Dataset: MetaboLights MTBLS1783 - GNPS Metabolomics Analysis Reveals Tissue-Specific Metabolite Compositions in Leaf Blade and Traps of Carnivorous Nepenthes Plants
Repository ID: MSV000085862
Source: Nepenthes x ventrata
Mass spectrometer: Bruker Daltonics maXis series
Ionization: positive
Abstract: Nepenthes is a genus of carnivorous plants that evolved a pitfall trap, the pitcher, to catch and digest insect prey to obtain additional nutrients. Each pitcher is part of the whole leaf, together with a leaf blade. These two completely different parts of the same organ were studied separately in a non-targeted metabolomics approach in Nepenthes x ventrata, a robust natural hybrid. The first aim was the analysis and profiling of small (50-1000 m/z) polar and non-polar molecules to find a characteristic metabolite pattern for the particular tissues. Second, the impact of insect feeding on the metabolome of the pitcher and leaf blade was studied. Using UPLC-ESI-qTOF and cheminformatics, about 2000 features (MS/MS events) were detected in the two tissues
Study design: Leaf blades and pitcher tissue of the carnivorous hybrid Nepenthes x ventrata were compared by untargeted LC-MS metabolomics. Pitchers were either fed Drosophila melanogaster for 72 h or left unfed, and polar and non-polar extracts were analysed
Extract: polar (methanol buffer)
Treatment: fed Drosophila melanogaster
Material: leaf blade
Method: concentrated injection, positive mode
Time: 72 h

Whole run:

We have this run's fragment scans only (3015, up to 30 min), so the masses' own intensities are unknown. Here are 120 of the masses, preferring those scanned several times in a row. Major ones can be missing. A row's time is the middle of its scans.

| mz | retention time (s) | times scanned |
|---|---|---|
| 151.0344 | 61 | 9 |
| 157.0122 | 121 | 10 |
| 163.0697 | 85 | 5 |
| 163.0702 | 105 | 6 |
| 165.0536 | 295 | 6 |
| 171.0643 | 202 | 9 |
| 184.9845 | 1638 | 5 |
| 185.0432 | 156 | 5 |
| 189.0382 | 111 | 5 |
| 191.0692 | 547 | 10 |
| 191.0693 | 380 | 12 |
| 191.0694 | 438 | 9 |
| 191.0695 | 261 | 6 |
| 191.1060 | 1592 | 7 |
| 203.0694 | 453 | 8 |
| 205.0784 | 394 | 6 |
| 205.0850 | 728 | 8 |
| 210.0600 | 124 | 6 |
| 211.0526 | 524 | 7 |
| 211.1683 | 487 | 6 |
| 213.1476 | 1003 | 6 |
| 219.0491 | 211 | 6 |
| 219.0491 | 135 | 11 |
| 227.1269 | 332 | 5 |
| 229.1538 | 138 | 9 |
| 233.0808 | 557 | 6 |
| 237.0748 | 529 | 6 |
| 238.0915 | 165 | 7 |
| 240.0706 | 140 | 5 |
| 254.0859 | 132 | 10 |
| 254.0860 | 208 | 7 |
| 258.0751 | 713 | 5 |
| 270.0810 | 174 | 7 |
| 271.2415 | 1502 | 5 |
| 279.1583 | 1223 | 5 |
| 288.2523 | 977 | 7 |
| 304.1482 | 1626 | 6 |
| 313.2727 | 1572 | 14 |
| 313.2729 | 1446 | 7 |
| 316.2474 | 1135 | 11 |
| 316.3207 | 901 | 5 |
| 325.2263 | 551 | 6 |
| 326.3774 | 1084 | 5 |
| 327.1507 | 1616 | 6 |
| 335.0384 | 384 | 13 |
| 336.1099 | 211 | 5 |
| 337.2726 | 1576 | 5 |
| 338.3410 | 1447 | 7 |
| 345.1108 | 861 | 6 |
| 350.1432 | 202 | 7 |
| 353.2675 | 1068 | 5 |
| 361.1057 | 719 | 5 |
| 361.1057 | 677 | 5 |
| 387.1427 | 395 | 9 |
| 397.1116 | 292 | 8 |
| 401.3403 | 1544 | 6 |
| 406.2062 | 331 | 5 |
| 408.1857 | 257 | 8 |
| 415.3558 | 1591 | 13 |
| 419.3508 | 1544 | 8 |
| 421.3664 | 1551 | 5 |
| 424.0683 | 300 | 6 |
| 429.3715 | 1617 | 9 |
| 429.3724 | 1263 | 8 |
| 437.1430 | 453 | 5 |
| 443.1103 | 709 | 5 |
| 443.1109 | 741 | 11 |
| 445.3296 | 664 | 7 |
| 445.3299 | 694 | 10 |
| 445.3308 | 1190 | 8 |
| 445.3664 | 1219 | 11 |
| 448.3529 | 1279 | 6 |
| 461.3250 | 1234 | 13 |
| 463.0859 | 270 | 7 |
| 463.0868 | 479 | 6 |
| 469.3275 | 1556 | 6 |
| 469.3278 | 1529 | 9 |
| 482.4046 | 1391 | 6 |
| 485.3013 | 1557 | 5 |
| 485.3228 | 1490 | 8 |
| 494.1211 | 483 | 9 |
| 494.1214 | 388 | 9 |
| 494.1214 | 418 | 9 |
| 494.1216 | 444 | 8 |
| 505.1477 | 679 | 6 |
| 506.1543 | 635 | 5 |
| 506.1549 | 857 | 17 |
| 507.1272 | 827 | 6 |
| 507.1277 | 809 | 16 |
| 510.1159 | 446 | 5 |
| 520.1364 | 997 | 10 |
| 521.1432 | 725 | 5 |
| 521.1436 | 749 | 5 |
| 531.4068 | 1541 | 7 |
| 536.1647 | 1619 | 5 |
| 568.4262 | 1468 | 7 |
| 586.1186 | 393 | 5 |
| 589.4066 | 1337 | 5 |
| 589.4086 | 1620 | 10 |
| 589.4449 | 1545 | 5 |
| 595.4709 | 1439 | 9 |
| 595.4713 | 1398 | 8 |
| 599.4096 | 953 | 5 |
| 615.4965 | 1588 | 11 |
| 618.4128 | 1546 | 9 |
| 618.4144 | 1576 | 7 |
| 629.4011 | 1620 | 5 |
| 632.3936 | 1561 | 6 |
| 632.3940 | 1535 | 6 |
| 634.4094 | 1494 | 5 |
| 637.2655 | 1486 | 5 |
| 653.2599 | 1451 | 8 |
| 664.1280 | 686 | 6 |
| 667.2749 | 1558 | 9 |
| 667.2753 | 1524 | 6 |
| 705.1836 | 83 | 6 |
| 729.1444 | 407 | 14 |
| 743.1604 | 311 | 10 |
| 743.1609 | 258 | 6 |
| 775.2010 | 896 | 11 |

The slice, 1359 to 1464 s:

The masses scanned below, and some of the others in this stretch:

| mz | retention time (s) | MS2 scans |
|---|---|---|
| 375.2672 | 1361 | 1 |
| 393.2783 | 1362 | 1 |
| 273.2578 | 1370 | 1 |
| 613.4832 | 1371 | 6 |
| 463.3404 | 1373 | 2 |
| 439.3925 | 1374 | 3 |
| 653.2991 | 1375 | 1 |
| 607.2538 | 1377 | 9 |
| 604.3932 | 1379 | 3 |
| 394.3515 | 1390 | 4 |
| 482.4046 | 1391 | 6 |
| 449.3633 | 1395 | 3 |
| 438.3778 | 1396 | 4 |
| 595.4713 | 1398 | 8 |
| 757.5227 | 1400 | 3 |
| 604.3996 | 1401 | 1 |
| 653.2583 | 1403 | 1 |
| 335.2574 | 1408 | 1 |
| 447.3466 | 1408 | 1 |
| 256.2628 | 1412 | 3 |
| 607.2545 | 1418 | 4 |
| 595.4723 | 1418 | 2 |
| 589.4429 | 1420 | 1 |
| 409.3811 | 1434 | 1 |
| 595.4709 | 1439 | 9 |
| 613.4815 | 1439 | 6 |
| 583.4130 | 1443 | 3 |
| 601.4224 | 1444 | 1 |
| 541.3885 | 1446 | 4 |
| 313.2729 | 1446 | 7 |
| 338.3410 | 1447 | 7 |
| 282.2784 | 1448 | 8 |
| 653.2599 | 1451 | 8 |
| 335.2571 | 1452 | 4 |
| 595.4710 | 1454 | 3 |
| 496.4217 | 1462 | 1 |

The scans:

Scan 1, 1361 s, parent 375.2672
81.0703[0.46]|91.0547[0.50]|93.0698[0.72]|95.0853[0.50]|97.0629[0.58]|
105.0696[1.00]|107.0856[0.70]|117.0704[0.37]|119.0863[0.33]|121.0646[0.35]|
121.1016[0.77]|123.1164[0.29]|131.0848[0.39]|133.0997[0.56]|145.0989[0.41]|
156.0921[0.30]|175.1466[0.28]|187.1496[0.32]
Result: Ion formula probably C27H35O+.
Candidates, with the chance of each:
- 3-hydroxy-10'-apo-alpha-carotenal, CC(C=CC=O)=CC=CC=C(C)C=CC=C(C)C=CC1C(C)=CC(O)CC1(C)C as [M+H-H2O]+ 13%
- CC(C=CC=O)=CC=CC=C(C)C=CC=C(C)C=CC1C(C)=CC=CC1(C)C as [M+H]+ (in silico) 9%
- none of these 78%
Peak assignments:
- 156.0921 = C12H12+•
- 131.0848 = C10H11+
- 123.1164 = C9H15+
- 121.1016 = C9H13+
- 121.0646 = C8H9O+
- 117.0704 = C9H9+
- 107.0856 = C8H11+
- 105.0696 = C8H9+
- 95.0853 = C7H11+
- 93.0698 = C7H9+
- 91.0547 = C7H7+
- 81.0703 = C6H9+

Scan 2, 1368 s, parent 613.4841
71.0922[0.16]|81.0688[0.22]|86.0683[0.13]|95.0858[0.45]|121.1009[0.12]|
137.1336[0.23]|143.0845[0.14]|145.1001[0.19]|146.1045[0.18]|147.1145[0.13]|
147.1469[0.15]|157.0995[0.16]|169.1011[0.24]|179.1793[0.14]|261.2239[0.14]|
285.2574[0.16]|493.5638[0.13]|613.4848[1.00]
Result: Low-mass fragments fit 169.1011 C13H13+, 121.1009 C9H13+, 95.0858 C7H11+. Formula: undetermined. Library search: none.

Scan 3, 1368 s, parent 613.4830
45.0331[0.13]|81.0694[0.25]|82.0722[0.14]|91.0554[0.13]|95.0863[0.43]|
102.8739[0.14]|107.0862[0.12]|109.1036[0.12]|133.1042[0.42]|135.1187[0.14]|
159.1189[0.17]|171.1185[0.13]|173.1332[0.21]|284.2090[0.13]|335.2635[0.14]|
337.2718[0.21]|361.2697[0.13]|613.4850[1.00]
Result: Low-mass fragments fit 81.0694 C6H9+, 45.0331 C2H5O+. Formula: undetermined. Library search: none.

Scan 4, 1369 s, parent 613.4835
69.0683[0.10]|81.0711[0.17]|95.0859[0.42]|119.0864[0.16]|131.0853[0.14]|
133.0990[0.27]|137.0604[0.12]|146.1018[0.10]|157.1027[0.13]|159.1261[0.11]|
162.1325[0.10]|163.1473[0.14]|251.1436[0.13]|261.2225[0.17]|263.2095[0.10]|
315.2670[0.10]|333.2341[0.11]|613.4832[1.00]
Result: Ion formula C39H65O5+; adduct and structure open. This scan alone may not settle the call.

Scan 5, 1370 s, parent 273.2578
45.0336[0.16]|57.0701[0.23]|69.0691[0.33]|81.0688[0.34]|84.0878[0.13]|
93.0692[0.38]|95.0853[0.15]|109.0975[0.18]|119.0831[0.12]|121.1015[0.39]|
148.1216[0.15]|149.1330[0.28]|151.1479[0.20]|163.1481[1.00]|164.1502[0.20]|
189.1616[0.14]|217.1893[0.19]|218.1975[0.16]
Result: Ion formula probably C20H33+.
Candidates for C20H36O2 [M+H-2H2O]+, with the chance of each:
- Sclareol, C=CC(C)(O)CCC1C(C)(O)CCC2C(C)(C)CCCC21C 25%
- none of these 75%
Peak assignments:
- 163.1481 = C12H19+
- 151.1479 = C11H19+
- 149.1330 = C11H17+
- 121.1015 = C9H13+
- 95.0853 = C7H11+
- 93.0692 = C7H9+
- 81.0688 = C6H9+
- 69.0691 = C5H9+
- 57.0701 = C4H9+

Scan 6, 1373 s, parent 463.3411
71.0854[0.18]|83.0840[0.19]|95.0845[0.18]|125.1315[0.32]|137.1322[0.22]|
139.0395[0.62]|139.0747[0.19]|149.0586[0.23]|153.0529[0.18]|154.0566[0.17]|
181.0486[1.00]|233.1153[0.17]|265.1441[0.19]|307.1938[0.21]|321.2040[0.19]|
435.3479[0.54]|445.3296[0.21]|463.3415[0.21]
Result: Ion formula probably C28H47O5+.
Peak assignments:
- 463.3415 = C28H47O5+ precursor
- 445.3296 = C28H45O4+ (H2O lost)
- 321.2040 = C19H29O4+
- 181.0486 = C9H9O4+
- 149.0586 = C9H9O2+
- 139.0747 = C8H11O2+
- 139.0395 = C7H7O3+
- 137.1322 = C10H17+
- 125.1315 = C9H17+
- 95.0845 = C7H11+
- 71.0854 = C5H11+

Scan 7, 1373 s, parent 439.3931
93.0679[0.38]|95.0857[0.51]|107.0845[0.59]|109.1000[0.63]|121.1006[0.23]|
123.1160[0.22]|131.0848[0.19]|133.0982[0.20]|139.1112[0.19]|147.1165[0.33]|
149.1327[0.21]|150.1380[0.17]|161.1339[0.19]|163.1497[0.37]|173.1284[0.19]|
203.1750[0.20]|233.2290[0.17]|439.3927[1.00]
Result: Ion formula C31H51O+; adduct and structure open. This scan alone may not settle the call.

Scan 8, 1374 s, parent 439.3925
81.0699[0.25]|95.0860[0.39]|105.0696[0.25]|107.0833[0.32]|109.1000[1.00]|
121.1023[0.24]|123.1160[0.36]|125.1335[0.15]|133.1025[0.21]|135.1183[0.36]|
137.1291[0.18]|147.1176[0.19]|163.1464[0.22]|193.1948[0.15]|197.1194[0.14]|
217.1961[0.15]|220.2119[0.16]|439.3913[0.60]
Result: Ion formula C31H51O+; adduct and structure open.

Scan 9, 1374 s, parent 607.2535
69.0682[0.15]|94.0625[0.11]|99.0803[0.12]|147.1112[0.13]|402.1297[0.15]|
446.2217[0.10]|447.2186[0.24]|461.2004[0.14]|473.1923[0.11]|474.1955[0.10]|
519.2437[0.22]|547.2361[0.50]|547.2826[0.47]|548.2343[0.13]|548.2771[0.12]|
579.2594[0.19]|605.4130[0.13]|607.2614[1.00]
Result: Mass differences fit CO to 579.2594. Low-mass fragments fit 99.0803 C6H11O+. Formula: undetermined. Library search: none.

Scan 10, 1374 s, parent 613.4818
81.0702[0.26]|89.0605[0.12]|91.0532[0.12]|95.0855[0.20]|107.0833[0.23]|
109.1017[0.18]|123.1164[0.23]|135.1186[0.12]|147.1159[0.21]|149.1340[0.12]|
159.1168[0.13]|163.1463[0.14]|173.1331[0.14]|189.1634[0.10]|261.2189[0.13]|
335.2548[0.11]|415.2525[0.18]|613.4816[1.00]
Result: Ion formula probably C39H65O5+.

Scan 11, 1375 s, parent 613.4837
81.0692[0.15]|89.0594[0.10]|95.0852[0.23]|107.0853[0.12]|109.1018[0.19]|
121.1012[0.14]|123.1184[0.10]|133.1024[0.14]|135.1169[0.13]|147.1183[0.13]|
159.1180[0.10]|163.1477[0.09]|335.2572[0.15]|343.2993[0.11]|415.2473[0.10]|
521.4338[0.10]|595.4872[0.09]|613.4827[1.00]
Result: Low-mass fragments fit 163.1477 C12H19+, 135.1169 C10H15+, 121.1012 C9H13+, 107.0853 C8H11+, 95.0852 C7H11+, 89.0594 C4H9O2+, 81.0692 C6H9+. Commonly read as 89.0594 (polyethylene glycol unit), though other structures fit. Formula: undetermined. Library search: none.

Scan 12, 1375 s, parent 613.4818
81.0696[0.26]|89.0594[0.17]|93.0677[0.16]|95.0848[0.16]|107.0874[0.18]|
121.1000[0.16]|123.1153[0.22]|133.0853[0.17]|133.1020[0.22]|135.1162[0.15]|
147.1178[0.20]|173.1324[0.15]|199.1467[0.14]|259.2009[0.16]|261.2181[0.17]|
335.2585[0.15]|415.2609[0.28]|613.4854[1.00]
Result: Low-mass fragments fit 173.1324 C13H17+, 135.1162 C10H15+, 133.0853 C6H13O3+, 95.0848 C7H11+, 89.0594 C4H9O2+, 81.0696 C6H9+. Commonly read as 133.0853 (polyethylene glycol unit), 89.0594 (polyethylene glycol unit), though other structures fit. Formula: undetermined. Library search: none.

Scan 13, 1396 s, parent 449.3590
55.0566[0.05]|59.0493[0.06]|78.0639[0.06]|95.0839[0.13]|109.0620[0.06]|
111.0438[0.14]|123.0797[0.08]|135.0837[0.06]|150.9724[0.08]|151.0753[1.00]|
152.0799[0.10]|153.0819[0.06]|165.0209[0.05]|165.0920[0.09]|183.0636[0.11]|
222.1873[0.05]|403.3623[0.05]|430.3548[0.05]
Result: Ion formula probably C28H49O4+. This scan alone may not settle the call.
Peak assignments:
- 151.0753 = C9H11O2+
- 123.0797 = C8H11O+
- 111.0438 = C6H7O2+
- 59.0493 = C3H7O+

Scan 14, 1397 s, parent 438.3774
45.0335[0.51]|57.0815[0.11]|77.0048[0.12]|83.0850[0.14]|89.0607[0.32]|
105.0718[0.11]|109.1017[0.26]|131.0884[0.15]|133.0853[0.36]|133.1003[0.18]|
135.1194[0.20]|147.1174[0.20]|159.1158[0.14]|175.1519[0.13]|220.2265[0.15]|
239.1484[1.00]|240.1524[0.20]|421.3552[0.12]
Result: Ion formula probably C23H52NO6+.
Candidates for C23H48O6 [M+NH4]+, with the chance of each:
- 2-[2-[2-[2-(2-tridecoxyethoxy)ethoxy]ethoxy]ethoxy]ethanol, CCCCCCCCCCCCCOCCOCCOCCOCCOCCO 14%
- CCCCCCCCCC(CCC)OCCOCCOCCOCCOCCO 7%
- CC(C)CC(C)CCCC(C)CCOCCOCCOCCOCCOCCO 4%
- CC(C)CCCCCCCCCCOCCOCCOCCOCCOCCO 3%
- none of these 72%
Peak assignments:
- 239.1484 = C10H23O6+
- 159.1158 = C12H15+
- 147.1174 = C11H15+
- 133.1003 = C10H13+
- 109.1017 = C8H13+
- 83.0850 = C6H11+
- 45.0335 = C2H5O+

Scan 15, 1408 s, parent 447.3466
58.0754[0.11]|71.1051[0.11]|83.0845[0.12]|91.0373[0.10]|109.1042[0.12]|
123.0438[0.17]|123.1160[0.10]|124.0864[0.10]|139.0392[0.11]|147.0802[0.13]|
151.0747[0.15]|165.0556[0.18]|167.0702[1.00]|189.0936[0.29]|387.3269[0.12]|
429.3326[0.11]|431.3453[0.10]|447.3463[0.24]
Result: Mass differences fit C2H4O2 to 387.3269. Candidate ion formulas, none certain: C28H47O4+, score 0.65. Under C28H47O4+: peaks explained: 167.0702 C9H11O3+, 151.0747 C9H11O2+, 147.0802 C10H11O+, 139.0392 C7H7O3+, 123.1160 C9H15+, 123.0438 C7H7O2+, 83.0845 C6H11+. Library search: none.

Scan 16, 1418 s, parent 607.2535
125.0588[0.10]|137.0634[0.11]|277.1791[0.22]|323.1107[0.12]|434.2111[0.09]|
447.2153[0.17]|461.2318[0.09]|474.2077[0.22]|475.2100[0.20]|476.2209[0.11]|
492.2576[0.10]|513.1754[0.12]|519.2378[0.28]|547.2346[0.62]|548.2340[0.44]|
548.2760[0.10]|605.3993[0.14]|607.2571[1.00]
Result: Ion formula probably C35H35N4O6+. This scan alone may not settle the call.

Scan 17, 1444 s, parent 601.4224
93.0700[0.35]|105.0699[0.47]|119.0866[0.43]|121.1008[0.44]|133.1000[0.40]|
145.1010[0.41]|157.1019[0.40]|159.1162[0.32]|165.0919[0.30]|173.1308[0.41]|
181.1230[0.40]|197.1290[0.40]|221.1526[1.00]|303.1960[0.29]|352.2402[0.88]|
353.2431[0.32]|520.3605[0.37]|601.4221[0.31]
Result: Ion formula probably C40H57O4+.

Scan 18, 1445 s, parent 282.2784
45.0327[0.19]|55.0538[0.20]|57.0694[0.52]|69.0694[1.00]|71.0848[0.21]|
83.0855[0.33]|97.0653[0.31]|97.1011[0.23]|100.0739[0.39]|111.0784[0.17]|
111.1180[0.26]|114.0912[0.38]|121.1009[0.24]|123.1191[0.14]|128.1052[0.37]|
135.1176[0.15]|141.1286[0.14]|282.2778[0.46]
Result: Ion formula C18H36NO+; adduct and structure open.
Peak assignments:
- 282.2778 = C18H36NO+ precursor
- 121.1009 = C9H13+
- 114.0912 = C6H12NO+
- 97.1011 = C7H13+
- 97.0653 = C6H9O+
- 83.0855 = C6H11+
- 71.0848 = C5H11+
- 69.0694 = C5H9+
- 57.0694 = C4H9+
- 55.0538 = C4H7+
- 45.0327 = C2H5O+

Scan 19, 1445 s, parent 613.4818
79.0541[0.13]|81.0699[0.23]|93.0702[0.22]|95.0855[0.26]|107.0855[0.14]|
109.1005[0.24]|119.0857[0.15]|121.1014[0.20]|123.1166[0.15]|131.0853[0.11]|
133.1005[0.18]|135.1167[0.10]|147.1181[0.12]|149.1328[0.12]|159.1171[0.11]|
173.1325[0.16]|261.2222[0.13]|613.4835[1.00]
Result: Ion C39H65O5+, likely [M+H]+ of C39H64O5; structure open. Likely class: Glycerolipids.
Peak assignments:
- 613.4835 = C39H65O5+ precursor
- 173.1325 = C13H17+
- 159.1171 = C12H15+
- 149.1328 = C11H17+
- 135.1167 = C10H15+
- 133.1005 = C10H13+
- 131.0853 = C10H11+
- 123.1166 = C9H15+
- 121.1014 = C9H13+
- 119.0857 = C9H11+
- 109.1005 = C8H13+
- 107.0855 = C8H11+
- 95.0855 = C7H11+
- 93.0702 = C7H9+
- 81.0699 = C6H9+
- 79.0541 = C6H7+

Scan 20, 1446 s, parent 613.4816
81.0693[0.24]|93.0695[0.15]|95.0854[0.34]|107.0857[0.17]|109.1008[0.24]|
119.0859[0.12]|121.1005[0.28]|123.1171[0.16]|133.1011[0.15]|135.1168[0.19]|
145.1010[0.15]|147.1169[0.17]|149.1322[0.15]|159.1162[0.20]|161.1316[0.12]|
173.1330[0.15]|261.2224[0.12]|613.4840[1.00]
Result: Ion C39H65O5+, likely [M+H]+ of C39H64O5; structure open. Likely class: Glycerolipids.
Peak assignments:
- 613.4840 = C39H65O5+ precursor
- 173.1330 = C13H17+
- 161.1316 = C12H17+
- 159.1162 = C12H15+
- 149.1322 = C11H17+
- 147.1169 = C11H15+
- 145.1010 = C11H13+
- 135.1168 = C10H15+
- 133.1011 = C10H13+
- 123.1171 = C9H15+
- 121.1005 = C9H13+
- 119.0859 = C9H11+
- 109.1008 = C8H13+
- 107.0857 = C8H11+
- 95.0854 = C7H11+
- 93.0695 = C7H9+
- 81.0693 = C6H9+

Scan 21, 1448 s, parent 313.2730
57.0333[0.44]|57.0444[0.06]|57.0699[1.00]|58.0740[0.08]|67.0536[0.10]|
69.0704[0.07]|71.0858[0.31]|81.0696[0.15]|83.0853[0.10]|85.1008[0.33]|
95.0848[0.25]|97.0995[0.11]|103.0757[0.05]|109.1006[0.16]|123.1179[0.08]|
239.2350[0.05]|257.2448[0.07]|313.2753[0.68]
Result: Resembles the [M+H-H2O]+ spectrum of MG 14:0 (m/z 285.2424); the precursor differs by +C2H4. Ion formula C19H37O3+. Probably C2H4 more (chain two carbons longer, or two methyls); the site is not known. The scaffold is a hypothesis.
Peak assignments:
- 313.2753 = C19H37O3+ precursor
- 109.1006 = C8H13+
- 103.0757 = C5H11O2+
- 95.0848 = C7H11+
- 85.1008 = C6H13+
- 83.0853 = C6H11+
- 81.0696 = C6H9+
- 71.0858 = C5H11+
- 69.0704 = C5H9+
- 67.0536 = C5H7+
- 57.0699 = C4H9+
- 57.0333 = C3H5O+

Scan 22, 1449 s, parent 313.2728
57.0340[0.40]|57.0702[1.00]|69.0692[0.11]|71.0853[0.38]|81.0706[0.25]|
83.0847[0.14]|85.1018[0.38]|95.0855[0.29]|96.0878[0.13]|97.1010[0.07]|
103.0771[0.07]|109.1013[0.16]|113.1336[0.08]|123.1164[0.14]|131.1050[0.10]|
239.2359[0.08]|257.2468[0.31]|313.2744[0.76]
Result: Ion formula C19H37O3+; adduct and structure open. Likely class: Glycerolipids.
Peak assignments:
- 313.2744 = C19H37O3+ precursor
- 257.2468 = C16H33O2+ (C3H4O lost)
- 239.2359 = C16H31O+ (C3H6O2 lost)
- 123.1164 = C9H15+
- 109.1013 = C8H13+
- 97.1010 = C7H13+
- 95.0855 = C7H11+
- 85.1018 = C6H13+
- 83.0847 = C6H11+
- 81.0706 = C6H9+
- 71.0853 = C5H11+
- 69.0692 = C5H9+
- 57.0702 = C4H9+
- 57.0340 = C3H5O+

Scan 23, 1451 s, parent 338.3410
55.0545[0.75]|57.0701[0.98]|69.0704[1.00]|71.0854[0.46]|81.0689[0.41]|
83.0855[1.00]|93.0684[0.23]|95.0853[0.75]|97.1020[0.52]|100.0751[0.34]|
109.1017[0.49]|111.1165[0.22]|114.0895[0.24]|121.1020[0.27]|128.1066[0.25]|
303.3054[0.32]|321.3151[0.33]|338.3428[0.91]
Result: Ion C22H44NO+, likely [M+H]+ of C22H43NO; structure open. Likely class: Fatty Acyls.
Peak assignments:
- 338.3428 = C22H44NO+ precursor
- 321.3151 = C22H41O+ (NH3 lost)
- 128.1066 = C7H14NO+
- 111.1165 = C8H15+
- 109.1017 = C8H13+
- 100.0751 = C5H10NO+
- 95.0853 = C7H11+
- 83.0855 = C6H11+
- 81.0689 = C6H9+
- 71.0854 = C5H11+
- 69.0704 = C5H9+
- 57.0701 = C4H9+
- 55.0545 = C4H7+

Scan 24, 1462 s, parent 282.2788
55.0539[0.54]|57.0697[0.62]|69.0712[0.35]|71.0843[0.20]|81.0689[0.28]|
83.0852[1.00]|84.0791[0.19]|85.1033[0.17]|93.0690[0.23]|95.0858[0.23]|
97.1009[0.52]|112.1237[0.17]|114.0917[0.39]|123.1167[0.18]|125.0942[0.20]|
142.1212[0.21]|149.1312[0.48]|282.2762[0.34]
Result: Ion formula C18H36NO+; adduct and structure open.
Peak assignments:
- 282.2762 = C18H36NO+ precursor
- 149.1312 = C11H17+
- 123.1167 = C9H15+
- 114.0917 = C6H12NO+
- 97.1009 = C7H13+
- 95.0858 = C7H11+
- 93.0690 = C7H9+
- 83.0852 = C6H11+
- 81.0689 = C6H9+
- 57.0697 = C4H9+
- 55.0539 = C4H7+

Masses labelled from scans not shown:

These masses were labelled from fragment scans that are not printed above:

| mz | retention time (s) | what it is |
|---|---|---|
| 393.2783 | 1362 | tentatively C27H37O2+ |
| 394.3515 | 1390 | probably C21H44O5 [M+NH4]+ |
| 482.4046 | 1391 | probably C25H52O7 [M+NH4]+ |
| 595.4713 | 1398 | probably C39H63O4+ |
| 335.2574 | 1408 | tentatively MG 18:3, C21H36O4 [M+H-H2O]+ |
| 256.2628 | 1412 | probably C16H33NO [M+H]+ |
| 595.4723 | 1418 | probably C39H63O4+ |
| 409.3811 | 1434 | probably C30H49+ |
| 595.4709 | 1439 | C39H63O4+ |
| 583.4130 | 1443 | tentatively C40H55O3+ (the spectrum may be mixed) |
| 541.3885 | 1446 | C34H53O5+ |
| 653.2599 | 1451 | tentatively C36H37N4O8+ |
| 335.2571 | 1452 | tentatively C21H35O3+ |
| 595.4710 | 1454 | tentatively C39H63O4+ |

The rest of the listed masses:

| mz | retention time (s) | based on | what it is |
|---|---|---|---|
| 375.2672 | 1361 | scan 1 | tentatively C27H35O+ |
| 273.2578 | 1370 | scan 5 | tentatively C20H33+ |
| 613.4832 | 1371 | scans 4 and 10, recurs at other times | probably C39H65O5+ (perhaps background, or a peak's tail) |
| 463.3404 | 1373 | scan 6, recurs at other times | tentatively C28H47O5+ (perhaps background, or a peak's tail) |
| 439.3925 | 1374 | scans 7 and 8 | probably C31H51O+ |
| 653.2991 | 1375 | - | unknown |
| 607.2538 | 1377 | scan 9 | unknown |
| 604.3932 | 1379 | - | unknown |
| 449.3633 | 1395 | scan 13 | tentatively C28H49O4+ |
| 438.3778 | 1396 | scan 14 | tentatively C23H52NO6+ |
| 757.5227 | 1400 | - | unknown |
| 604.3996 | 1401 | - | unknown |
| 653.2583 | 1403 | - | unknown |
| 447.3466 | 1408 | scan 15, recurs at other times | unknown (perhaps background, or a peak's tail) |
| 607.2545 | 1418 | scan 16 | tentatively C35H35N4O6+ |
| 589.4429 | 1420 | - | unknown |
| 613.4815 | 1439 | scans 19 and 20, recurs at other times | probably C39H64O5 [M+H]+ (perhaps background, or a peak's tail) |
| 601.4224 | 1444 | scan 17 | tentatively C40H57O4+ |
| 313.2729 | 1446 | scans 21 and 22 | C19H37O3+ |
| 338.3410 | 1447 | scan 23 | probably C22H43NO [M+H]+ |
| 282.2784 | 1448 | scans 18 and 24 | C18H36NO+ |
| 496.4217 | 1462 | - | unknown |